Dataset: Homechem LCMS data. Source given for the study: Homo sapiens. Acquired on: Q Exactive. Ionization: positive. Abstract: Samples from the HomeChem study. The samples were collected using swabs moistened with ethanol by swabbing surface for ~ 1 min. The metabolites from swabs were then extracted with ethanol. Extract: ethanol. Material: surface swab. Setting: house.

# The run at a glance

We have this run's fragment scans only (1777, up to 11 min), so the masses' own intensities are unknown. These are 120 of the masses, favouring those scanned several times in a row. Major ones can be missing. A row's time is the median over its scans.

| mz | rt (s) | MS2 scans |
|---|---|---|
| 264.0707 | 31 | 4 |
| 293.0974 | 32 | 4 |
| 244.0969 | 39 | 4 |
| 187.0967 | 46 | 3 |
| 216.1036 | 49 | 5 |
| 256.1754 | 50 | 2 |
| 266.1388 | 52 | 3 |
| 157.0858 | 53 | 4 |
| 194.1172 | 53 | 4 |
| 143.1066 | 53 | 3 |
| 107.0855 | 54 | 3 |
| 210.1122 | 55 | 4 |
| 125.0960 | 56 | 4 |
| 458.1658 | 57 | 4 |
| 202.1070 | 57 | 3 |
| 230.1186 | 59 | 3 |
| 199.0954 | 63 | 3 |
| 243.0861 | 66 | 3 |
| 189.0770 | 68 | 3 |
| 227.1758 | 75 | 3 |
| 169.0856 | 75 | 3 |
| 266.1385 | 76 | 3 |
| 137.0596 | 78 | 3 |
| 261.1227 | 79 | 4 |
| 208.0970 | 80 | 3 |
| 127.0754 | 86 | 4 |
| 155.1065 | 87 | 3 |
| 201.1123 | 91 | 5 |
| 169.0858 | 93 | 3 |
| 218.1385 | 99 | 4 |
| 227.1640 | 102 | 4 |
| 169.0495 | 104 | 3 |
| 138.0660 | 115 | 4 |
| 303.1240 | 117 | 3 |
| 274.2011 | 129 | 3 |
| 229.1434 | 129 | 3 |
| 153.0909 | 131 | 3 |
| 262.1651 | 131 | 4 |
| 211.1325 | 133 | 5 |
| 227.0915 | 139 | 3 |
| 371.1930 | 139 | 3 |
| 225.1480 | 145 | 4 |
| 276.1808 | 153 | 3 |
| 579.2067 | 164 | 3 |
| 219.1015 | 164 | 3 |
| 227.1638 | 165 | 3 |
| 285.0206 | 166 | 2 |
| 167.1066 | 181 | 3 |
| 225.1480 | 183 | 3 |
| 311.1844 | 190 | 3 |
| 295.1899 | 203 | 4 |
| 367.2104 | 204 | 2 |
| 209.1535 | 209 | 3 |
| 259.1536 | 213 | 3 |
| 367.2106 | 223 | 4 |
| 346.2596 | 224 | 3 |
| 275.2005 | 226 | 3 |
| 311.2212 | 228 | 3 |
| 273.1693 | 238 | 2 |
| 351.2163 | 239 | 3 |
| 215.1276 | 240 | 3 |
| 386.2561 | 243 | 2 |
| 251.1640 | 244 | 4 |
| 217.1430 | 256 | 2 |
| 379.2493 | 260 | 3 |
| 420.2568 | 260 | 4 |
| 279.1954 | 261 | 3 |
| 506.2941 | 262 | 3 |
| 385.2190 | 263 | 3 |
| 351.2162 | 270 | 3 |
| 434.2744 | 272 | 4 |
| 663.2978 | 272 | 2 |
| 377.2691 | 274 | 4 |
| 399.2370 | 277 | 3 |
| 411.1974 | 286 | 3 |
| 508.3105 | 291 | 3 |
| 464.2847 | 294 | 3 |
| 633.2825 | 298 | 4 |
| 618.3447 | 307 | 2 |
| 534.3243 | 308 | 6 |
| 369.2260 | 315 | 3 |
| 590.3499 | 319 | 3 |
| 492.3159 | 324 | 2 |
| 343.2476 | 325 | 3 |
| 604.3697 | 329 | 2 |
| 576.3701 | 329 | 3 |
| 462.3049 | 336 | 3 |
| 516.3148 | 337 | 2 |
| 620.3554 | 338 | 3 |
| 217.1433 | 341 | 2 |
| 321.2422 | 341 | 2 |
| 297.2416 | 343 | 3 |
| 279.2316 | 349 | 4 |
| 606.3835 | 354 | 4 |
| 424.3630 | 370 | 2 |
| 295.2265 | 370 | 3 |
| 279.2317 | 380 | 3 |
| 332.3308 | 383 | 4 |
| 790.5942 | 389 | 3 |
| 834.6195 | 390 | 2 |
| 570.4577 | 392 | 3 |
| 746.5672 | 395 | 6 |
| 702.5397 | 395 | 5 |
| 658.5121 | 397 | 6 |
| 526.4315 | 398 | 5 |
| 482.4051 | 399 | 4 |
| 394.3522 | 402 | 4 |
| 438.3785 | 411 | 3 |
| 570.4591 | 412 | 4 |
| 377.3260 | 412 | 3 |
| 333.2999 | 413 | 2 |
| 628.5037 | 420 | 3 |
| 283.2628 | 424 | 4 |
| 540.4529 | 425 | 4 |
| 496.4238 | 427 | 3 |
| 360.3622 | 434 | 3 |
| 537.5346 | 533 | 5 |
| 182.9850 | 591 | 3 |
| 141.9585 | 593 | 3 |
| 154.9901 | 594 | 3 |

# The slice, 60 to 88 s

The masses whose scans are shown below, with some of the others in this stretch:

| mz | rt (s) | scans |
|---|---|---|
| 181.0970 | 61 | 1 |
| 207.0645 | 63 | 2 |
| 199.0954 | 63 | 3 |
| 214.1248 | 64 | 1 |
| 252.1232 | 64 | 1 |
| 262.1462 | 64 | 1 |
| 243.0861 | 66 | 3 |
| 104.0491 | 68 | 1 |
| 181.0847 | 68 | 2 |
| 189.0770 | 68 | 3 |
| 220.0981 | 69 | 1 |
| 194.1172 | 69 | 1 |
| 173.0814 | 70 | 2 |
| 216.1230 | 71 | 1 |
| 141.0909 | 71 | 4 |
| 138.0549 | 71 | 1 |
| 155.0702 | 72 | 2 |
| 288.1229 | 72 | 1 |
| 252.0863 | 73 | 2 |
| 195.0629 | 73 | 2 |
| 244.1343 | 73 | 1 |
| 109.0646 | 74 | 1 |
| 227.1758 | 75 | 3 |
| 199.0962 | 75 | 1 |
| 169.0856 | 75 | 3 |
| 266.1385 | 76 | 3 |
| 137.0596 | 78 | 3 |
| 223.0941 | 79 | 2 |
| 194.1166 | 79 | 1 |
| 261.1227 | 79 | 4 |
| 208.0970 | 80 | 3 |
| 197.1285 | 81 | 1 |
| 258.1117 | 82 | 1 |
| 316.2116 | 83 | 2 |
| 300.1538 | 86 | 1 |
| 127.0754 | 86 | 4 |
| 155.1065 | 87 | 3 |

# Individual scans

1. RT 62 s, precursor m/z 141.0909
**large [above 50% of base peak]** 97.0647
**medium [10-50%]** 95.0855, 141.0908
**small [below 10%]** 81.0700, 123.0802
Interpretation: Composition C8H13O2+; not identified further.
Assigned peaks: 81.0700 C6H9+ loss of C2H4O2; 95.0855 C7H11+ loss of CH2O2; 97.0647 C6H9O+ loss of C2H4O; 123.0802 C8H11O+ loss of H2O; 141.0908 C8H13O2+ precursor

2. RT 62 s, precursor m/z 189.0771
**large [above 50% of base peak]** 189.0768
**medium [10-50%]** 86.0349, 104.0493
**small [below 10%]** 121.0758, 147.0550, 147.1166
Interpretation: Composition C9H9N4O+; not identified further.
Assigned peaks: 104.0493 C7H6N+ loss of C2H3N3O; 121.0758 C7H9N2+ loss of C2N2O; 147.0550 C8H7N2O+ loss of CH2N2; 189.0768 C9H9N4O+ precursor

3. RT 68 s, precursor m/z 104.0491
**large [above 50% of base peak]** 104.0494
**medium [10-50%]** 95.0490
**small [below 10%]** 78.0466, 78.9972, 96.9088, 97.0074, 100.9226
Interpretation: Composition C7H6N+; not identified further. Possibly formed in the source.

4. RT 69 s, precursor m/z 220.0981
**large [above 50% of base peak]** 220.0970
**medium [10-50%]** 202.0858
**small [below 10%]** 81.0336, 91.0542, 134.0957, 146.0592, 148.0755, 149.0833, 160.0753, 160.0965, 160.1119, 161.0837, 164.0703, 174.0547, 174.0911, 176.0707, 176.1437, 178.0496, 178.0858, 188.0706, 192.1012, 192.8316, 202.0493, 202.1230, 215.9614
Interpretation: Composition C12H14NO3+; not identified further.
Assigned peaks: 81.0336 C5H5O+; 91.0542 C7H7+; 134.0957 C9H12N+ loss of C3H2O3; 146.0592 C9H8NO+ loss of C3H6O2; 148.0755 C9H10NO+ loss of C3H4O2; 160.0753 C10H10NO+ loss of C2H4O2; 164.0703 C9H10NO2+ loss of C3H4O; 174.0547 C10H8NO2+ loss of C2H6O; 174.0911 C11H12NO+ loss of CH2O2; 176.0707 C10H10NO2+ loss of C2H4O; 178.0496 C9H8NO3+ loss of C3H6; 178.0858 C10H12NO2+ loss of C2H2O; 188.0706 C11H10NO2+ loss of CH4O; 192.1012 C11H14NO2+ loss of CO; 202.0858 C12H12NO2+ loss of H2O; 220.0970 C12H14NO3+ precursor

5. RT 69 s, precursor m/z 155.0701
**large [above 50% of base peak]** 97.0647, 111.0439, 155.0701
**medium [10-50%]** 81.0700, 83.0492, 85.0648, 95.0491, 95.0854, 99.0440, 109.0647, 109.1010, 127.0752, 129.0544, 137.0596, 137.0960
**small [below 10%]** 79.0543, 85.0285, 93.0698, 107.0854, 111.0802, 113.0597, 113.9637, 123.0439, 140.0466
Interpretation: Composition C8H11O3+; not identified further.
Assigned peaks: 79.0543 C6H7+ loss of C2H4O3; 81.0700 C6H9+ loss of C2H2O3; 83.0492 C5H7O+ loss of C3H4O2; 85.0285 C4H5O2+ loss of C4H6O; 85.0648 C5H9O+ loss of C3H2O2; 93.0698 C7H9+ loss of CH2O3; 95.0491 C6H7O+ loss of C2H4O2; 97.0647 C6H9O+ loss of C2H2O2; 99.0440 C5H7O2+ loss of C3H4O; 109.0647 C7H9O+ loss of CH2O2; 111.0439 C6H7O2+ loss of C2H4O; 111.0802 C7H11O+ loss of CO2; 113.0597 C6H9O2+ loss of C2H2O; 123.0439 C7H7O2+ loss of CH4O; 127.0752 C7H11O2+ loss of CO; 129.0544 C6H9O3+ loss of C2H2; 137.0596 C8H9O2+ loss of H2O; 155.0701 C8H11O3+ precursor

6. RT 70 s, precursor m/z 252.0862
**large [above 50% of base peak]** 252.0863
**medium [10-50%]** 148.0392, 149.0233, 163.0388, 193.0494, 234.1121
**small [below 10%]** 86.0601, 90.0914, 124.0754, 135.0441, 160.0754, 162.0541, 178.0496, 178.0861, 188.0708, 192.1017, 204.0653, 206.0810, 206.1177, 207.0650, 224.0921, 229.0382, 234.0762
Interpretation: Ion C12H14NO5+, likely [M+H]+ of C12H13NO5; structure open.
Assigned peaks: 86.0601 C4H8NO+; 124.0754 C7H10NO+; 135.0441 C8H7O2+; 148.0392 C8H6NO2+; 149.0233 C8H5O3+; 160.0754 C10H10NO+ loss of C2H4O4; 162.0541 C9H8NO2+ loss of C3H6O3; 163.0388 C9H7O3+ loss of C3H7NO2; 178.0496 C9H8NO3+ loss of C3H6O2; 178.0861 C10H12NO2+ loss of C2H2O3; 188.0708 C11H10NO2+ loss of CH2O2 + H2O; 193.0494 C10H9O4+ loss of C2H5NO; 204.0653 C11H10NO3+ loss of CH4O2; 206.0810 C11H12NO3+ loss of CH2O2; 207.0650 C11H11O4+ loss of CH3NO; 224.0921 C11H14NO4+ loss of CO; 234.0762 C12H12NO4+ loss of H2O; 252.0863 C12H14NO5+ precursor

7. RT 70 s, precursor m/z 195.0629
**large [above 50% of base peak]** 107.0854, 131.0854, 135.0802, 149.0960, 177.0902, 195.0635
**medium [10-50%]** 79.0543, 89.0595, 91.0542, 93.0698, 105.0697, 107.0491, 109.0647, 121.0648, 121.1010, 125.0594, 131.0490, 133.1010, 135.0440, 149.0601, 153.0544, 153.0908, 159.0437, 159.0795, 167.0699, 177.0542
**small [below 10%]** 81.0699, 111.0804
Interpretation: Tentative composition C8H12NaO4+.

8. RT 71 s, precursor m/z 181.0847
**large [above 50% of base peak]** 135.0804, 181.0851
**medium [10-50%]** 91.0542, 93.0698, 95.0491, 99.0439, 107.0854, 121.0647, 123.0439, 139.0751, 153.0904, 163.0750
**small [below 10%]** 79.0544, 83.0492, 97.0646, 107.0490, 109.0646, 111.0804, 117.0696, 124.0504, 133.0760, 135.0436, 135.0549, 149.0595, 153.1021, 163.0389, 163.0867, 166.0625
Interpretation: Composition C10H13O3+; not identified further.
Assigned peaks: 79.0544 C6H7+; 83.0492 C5H7O+ loss of C5H6O2; 91.0542 C7H7+ loss of C3H6O3; 93.0698 C7H9+ loss of C3H4O3; 95.0491 C6H7O+ loss of C4H6O2; 97.0646 C6H9O+ loss of C4H4O2; 99.0439 C5H7O2+ loss of C5H6O; 107.0490 C7H7O+ loss of C3H6O2; 107.0854 C8H11+ loss of C2H2O3; 109.0646 C7H9O+ loss of C3H4O2; 111.0804 C7H11O+ loss of C3H2O2; 117.0696 C9H9+ loss of CH2O2 + H2O; 121.0647 C8H9O+ loss of C2H4O2; 123.0439 C7H7O2+ loss of C3H6O; 135.0436 C8H7O2+ loss of C2H6O; 139.0751 C8H11O2+ loss of C2H2O; 149.0595 C9H9O2+ loss of CH4O; 153.0904 C9H13O2+ loss of CO; 163.0750 C10H11O2+ loss of H2O; 166.0625 C9H10O3+•; 181.0851 C10H13O3+ precursor

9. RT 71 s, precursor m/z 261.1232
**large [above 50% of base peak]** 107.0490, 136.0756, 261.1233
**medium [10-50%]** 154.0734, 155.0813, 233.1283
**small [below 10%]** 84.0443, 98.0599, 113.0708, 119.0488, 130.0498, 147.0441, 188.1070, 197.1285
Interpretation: Formula C14H16N2O3, ion [M+H]+. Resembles cyclo(tyrosyl-prolyl) (O=C1C(Cc2ccc(O)cc2)N=C(O)C2CCCN12) but not peak for peak; possibly an isomer. (Organic acids and derivatives / Carboxylic acids and derivatives).
Assigned peaks: 98.0599 C5H8NO+; 107.0490 C7H7O+; 113.0708 C5H9N2O+; 119.0488 C8H7O+; 136.0756 C8H10NO+; 147.0441 C9H7O2+; 154.0734 C7H10N2O2+•; 155.0813 C7H11N2O2+; 188.1070 C12H14NO+ loss of C2H3NO2; 233.1283 C13H17N2O2+ loss of CO; 261.1233 C14H17N2O3+ precursor

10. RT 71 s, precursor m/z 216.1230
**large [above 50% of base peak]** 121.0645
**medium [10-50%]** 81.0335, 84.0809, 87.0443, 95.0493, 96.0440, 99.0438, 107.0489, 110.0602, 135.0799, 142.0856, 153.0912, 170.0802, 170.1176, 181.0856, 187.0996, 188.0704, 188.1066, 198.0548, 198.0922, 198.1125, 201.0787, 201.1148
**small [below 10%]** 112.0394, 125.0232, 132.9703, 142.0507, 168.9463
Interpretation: Ion C10H18NO4+, likely [M+H]+ of C10H17NO4; structure open.
Assigned peaks: 81.0335 C5H5O+; 84.0809 C5H10N+; 87.0443 C4H7O2+; 95.0493 C6H7O+; 96.0440 C5H6NO+; 99.0438 C5H7O2+; 107.0489 C7H7O+; 110.0602 C6H8NO+; 112.0394 C5H6NO2+; 121.0645 C8H9O+; 142.0507 C6H8NO3+ loss of C4H10O; 142.0856 C7H12NO2+ loss of C3H6O2; 153.0912 C9H13O2+ loss of CH5NO2; 170.0802 C8H12NO3+ loss of C2H6O; 170.1176 C9H16NO2+ loss of CH2O2; 181.0856 C10H13O3+ loss of H2O + NH3; 198.1125 C10H16NO3+ loss of H2O

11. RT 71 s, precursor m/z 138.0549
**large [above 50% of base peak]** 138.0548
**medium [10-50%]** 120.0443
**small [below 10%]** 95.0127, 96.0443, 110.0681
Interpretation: Composition C7H8NO2+; not identified further.
Assigned peaks: 95.0127 C5H3O2+ loss of C2H5N; 96.0443 C5H6NO+ loss of C2H2O; 120.0443 C7H6NO+ loss of H2O; 138.0548 C7H8NO2+ precursor

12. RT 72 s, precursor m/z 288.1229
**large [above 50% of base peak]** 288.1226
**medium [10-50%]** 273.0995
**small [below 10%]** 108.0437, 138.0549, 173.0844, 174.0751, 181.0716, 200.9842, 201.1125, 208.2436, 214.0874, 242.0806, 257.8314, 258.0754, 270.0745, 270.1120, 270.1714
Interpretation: Ion C16H18NO4+, likely [M+H]+ of C16H17NO4; structure open.
Assigned peaks: 108.0437 C6H6NO+; 138.0549 C7H8NO2+; 174.0751 C7H12NO4+; 242.0806 C14H12NO3+ loss of C2H6O; 258.0754 C14H12NO4+ loss of C2H6; 270.1120 C16H16NO3+ loss of H2O; 273.0995 C15H15NO4+•; 288.1226 C16H18NO4+ precursor

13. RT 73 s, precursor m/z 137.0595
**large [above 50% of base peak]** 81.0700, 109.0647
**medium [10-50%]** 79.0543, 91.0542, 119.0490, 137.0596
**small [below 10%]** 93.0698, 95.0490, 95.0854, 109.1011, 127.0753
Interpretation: Composition C8H9O2+; not identified further.
Assigned peaks: 79.0543 C6H7+ loss of C2H2O2; 81.0700 C6H9+ loss of C2O2; 91.0542 C7H7+ loss of CH2O2; 93.0698 C7H9+ loss of CO2; 95.0490 C6H7O+ loss of C2H2O; 109.0647 C7H9O+ loss of CO; 119.0490 C8H7O+ loss of H2O; 137.0596 C8H9O2+ precursor

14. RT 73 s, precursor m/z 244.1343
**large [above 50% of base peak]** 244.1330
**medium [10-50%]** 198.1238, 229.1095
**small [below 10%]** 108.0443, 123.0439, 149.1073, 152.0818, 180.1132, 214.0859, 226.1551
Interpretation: Small ions: 123.0439 C7H7O2+, 108.0443 C6H6NO+. No formula scored well. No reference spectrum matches.

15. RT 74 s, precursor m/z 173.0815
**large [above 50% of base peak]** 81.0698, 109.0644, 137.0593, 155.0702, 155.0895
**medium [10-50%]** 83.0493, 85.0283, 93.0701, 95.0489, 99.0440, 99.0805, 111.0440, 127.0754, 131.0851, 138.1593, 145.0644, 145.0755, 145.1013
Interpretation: Composition C8H13O4+; not identified further.
Assigned peaks: 81.0698 C6H9+ loss of C2H4O4; 83.0493 C5H7O+ loss of C3H6O3; 85.0283 C4H5O2+ loss of C4H8O2; 93.0701 C7H9+ loss of CH4O4; 95.0489 C6H7O+ loss of C2H6O3; 99.0440 C5H7O2+ loss of C3H6O2; 99.0805 C6H11O+ loss of C2H2O3; 109.0644 C7H9O+ loss of CH2O2 + H2O; 111.0440 C6H7O2+ loss of C2H6O2; 127.0754 C7H11O2+ loss of CH2O2; 137.0593 C8H9O2+ loss of 2 H2O; 155.0702 C8H11O3+ loss of H2O

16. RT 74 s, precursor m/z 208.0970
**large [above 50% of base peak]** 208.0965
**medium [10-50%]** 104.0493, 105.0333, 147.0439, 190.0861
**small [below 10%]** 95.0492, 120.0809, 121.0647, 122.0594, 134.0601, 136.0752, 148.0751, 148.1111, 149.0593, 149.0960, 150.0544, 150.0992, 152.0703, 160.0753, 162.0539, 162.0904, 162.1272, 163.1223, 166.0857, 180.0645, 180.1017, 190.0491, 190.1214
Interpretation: Composition C11H14NO3+; not identified further.
Assigned peaks: 95.0492 C6H7O+; 104.0493 C7H6N+; 105.0333 C7H5O+; 120.0809 C8H10N+ loss of C3H4O3; 121.0647 C8H9O+ loss of C3H5NO2; 122.0594 C7H8NO+ loss of C4H6O2; 134.0601 C8H8NO+ loss of C3H6O2; 136.0752 C8H10NO+ loss of C3H4O2; 147.0439 C9H7O2+ loss of C2H7NO; 148.0751 C9H10NO+ loss of C2H4O2; 149.0593 C9H9O2+ loss of C2H5NO; 149.0960 C10H13O+ loss of CHNO2; 150.0544 C8H8NO2+ loss of C3H6O; 152.0703 C8H10NO2+ loss of C3H4O; 160.0753 C10H10NO+ loss of CH4O2; 162.0539 C9H8NO2+ loss of C2H6O; 162.0904 C10H12NO+ loss of CH2O2; 166.0857 C9H12NO2+ loss of C2H2O; 180.0645 C9H10NO3+ loss of C2H4; 180.1017 C10H14NO2+ loss of CO; 190.0861 C11H12NO2+ loss of H2O; 208.0965 C11H14NO3+ precursor

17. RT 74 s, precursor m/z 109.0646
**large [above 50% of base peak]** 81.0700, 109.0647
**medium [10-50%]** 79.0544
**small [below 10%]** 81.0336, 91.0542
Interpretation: Composition C7H9O+; not identified further.
Assigned peaks: 79.0544 C6H7+ loss of CH2O; 81.0336 C5H5O+ loss of C2H4; 81.0700 C6H9+ loss of CO; 91.0542 C7H7+ loss of H2O; 109.0647 C7H9O+ precursor

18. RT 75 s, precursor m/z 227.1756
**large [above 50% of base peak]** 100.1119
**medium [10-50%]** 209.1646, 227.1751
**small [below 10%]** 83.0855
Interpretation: Composition C12H23N2O2+; not identified further.
Assigned peaks: 83.0855 C6H11+; 100.1119 C6H14N+; 209.1646 C12H21N2O+ loss of H2O; 227.1751 C12H23N2O2+ precursor

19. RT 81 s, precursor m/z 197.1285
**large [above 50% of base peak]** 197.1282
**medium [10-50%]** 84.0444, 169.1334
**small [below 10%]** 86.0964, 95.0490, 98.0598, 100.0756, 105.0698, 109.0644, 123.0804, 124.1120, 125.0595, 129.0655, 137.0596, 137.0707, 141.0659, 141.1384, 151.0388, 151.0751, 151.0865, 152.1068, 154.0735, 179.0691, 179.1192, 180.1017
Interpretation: Composition C10H17N2O2+; not identified further.
Assigned peaks: 84.0444 C4H6NO+; 86.0964 C5H12N+; 95.0490 C6H7O+; 98.0598 C5H8NO+ loss of C5H9NO; 100.0756 C5H10NO+ loss of C5H7NO; 105.0698 C8H9+ loss of C2H8N2O2; 109.0644 C7H9O+ loss of C3H8N2O; 123.0804 C8H11O+ loss of C2H6N2O; 124.1120 C8H14N+ loss of C2H3NO2; 125.0595 C7H9O2+ loss of C3H8N2; 129.0655 C5H9N2O2+ loss of C5H8; 137.0596 C8H9O2+ loss of C2H8N2; 137.0707 C7H9N2O+ loss of C3H8O; 141.0659 C6H9N2O2+ loss of C4H8; 141.1384 C8H17N2+ loss of C2O2; 151.0751 C9H11O2+ loss of CH6N2; 151.0865 C8H11N2O+ loss of C2H6O; 152.1068 C9H14NO+ loss of CH3NO; 154.0735 C7H10N2O2+•; 169.1334 C9H17N2O+ loss of CO; 180.1017 C10H14NO2+ loss of NH3; 197.1282 C10H17N2O2+ precursor

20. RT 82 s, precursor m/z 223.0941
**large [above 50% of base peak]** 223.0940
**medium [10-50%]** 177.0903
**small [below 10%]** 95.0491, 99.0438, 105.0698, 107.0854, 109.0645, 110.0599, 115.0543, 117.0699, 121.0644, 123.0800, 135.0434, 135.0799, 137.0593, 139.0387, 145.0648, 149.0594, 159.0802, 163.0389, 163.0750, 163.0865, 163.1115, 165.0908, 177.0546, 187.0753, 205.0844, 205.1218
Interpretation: Ion C10H16NaO4+, likely [M+Na]+ of C10H16O4; structure open. This scan alone may not settle the call.
Assigned peaks: 95.0491 C6H7O+; 99.0438 C5H7O2+; 105.0698 C8H9+; 107.0854 C8H11+; 109.0645 C7H9O+; 115.0543 C9H7+; 117.0699 C9H9+; 121.0644 C8H9O+; 123.0800 C8H11O+; 135.0434 C8H7O2+; 137.0593 C8H9O2+; 139.0387 C7H7O3+; 145.0648 C10H9O+; 149.0594 C9H9O2+; 163.0750 C10H11O2+; 165.0908 C10H13O2+; 223.0940 C10H16NaO4+ precursor

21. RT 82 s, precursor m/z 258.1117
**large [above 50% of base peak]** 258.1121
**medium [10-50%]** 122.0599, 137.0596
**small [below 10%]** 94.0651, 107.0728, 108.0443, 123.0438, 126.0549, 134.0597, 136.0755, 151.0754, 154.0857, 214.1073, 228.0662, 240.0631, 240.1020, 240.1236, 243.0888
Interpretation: Ion C15H16NO3+, likely [M+H]+ of C15H15NO3; structure open.
Assigned peaks: 94.0651 C6H8N+; 108.0443 C6H6NO+; 122.0599 C7H8NO+; 123.0438 C7H7O2+; 126.0549 C6H8NO2+; 134.0597 C8H8NO+; 136.0755 C8H10NO+; 137.0596 C8H9O2+; 151.0754 C9H11O2+; 154.0857 C8H12NO2+; 228.0662 C13H10NO3+ loss of C2H6; 240.1020 C15H14NO2+ loss of H2O; 243.0888 C14H13NO3+•; 258.1121 C15H16NO3+ precursor

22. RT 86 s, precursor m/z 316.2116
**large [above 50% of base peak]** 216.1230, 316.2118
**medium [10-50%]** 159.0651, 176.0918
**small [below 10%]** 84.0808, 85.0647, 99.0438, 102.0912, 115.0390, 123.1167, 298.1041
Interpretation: Tentatively COC(=O)CCC(=O)OCCN1C(C)(C)CC(O)CC1(C)C (C16H29NO5, [M+H]+).
Assigned peaks: 84.0808 C5H10N+; 85.0647 C5H9O+; 99.0438 C5H7O2+; 102.0912 C5H12NO+; 115.0390 C5H7O3+; 123.1167 C9H15+; 159.0651 C7H11O4+; 176.0918 C7H14NO4+; 216.1230 C10H18NO4+; 316.2118 C16H30NO5+ precursor
Possible structures for C16H29NO5 [M+H]+ (probability): COC(=O)CCC(=O)OCCN1C(C)(C)CC(O)CC1(C)C, p=0.66; C=C(CC(=O)OC)OOCCN1C(C)(C)CC(O)CC1(C)C, p=0.06; COC(=O)CCC(=O)OCCN1C(C)(C)CCC(O)C1(C)C, p=0.03; not listed, p=0.25

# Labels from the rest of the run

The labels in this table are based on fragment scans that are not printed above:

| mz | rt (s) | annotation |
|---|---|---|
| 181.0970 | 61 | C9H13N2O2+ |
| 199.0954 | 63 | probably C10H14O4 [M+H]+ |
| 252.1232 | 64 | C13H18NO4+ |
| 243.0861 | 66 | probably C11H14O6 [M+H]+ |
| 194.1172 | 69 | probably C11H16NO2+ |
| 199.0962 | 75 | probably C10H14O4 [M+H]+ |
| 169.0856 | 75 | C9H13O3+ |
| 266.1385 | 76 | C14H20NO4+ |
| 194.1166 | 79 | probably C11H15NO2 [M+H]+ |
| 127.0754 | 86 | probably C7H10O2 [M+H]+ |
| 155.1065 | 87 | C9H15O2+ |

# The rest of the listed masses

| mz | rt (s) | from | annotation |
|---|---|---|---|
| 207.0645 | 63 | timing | probably [M+H-2H2O]+ of the molecule that gives 243.0861 (C11H14O6) |
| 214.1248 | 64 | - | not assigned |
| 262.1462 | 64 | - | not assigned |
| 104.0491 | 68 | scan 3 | probably C7H6N+ |
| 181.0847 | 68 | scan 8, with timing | probably [M+H-H2O]+ of the molecule that gives 199.0954 (C10H14O4) |
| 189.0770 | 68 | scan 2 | C9H9N4O+ |
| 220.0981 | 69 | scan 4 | C12H14NO3+ |
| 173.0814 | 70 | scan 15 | C8H13O4+ |
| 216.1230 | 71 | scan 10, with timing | probably [M+NH4]+ of the molecule that gives 199.0962 (C10H14O4) |
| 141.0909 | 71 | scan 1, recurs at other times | C8H13O2+ (perhaps background, or a peak's tail) |
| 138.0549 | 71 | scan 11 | C7H8NO2+ |
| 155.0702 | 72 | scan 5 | C8H11O3+ |
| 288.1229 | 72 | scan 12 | probably C16H17NO4 [M+H]+ |
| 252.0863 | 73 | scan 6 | probably C12H13NO5 [M+H]+ |
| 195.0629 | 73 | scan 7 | tentatively C8H12NaO4+ |
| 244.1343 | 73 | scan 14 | not assigned |
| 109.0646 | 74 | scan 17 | C7H9O+ |
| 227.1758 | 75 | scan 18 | C12H23N2O2+ |
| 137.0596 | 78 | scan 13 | C8H9O2+ |
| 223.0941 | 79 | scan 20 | probably C10H16O4 [M+Na]+ |
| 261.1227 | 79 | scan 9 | tentatively cyclo(tyrosyl-prolyl) or an isomer, C14H16N2O3 [M+H]+ |
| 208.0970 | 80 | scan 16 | C11H14NO3+ |
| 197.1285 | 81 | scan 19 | C10H17N2O2+ |
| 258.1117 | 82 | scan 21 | probably C15H15NO3 [M+H]+ |
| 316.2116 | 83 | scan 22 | tentatively COC(=O)CCC(=O)OCCN1C(C)(C)CC(O)CC1(C)C, C16H29NO5 [M+H]+, usually a lab contaminant |
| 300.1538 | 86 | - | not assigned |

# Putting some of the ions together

- At 63 s, 2 masses probably come from one molecule, C10H14O4: 199.0954 [M+H]+ and 181.0847 [M+H-H2O]+.
- At 66 s, 2 masses probably come from one molecule, C11H14O6: 243.0861 [M+H]+ and 207.0645 [M+H-2H2O]+.
- At 75 s, 2 masses probably come from one molecule, C10H14O4: 199.0962 [M+H]+ and 216.1230 [M+NH4]+.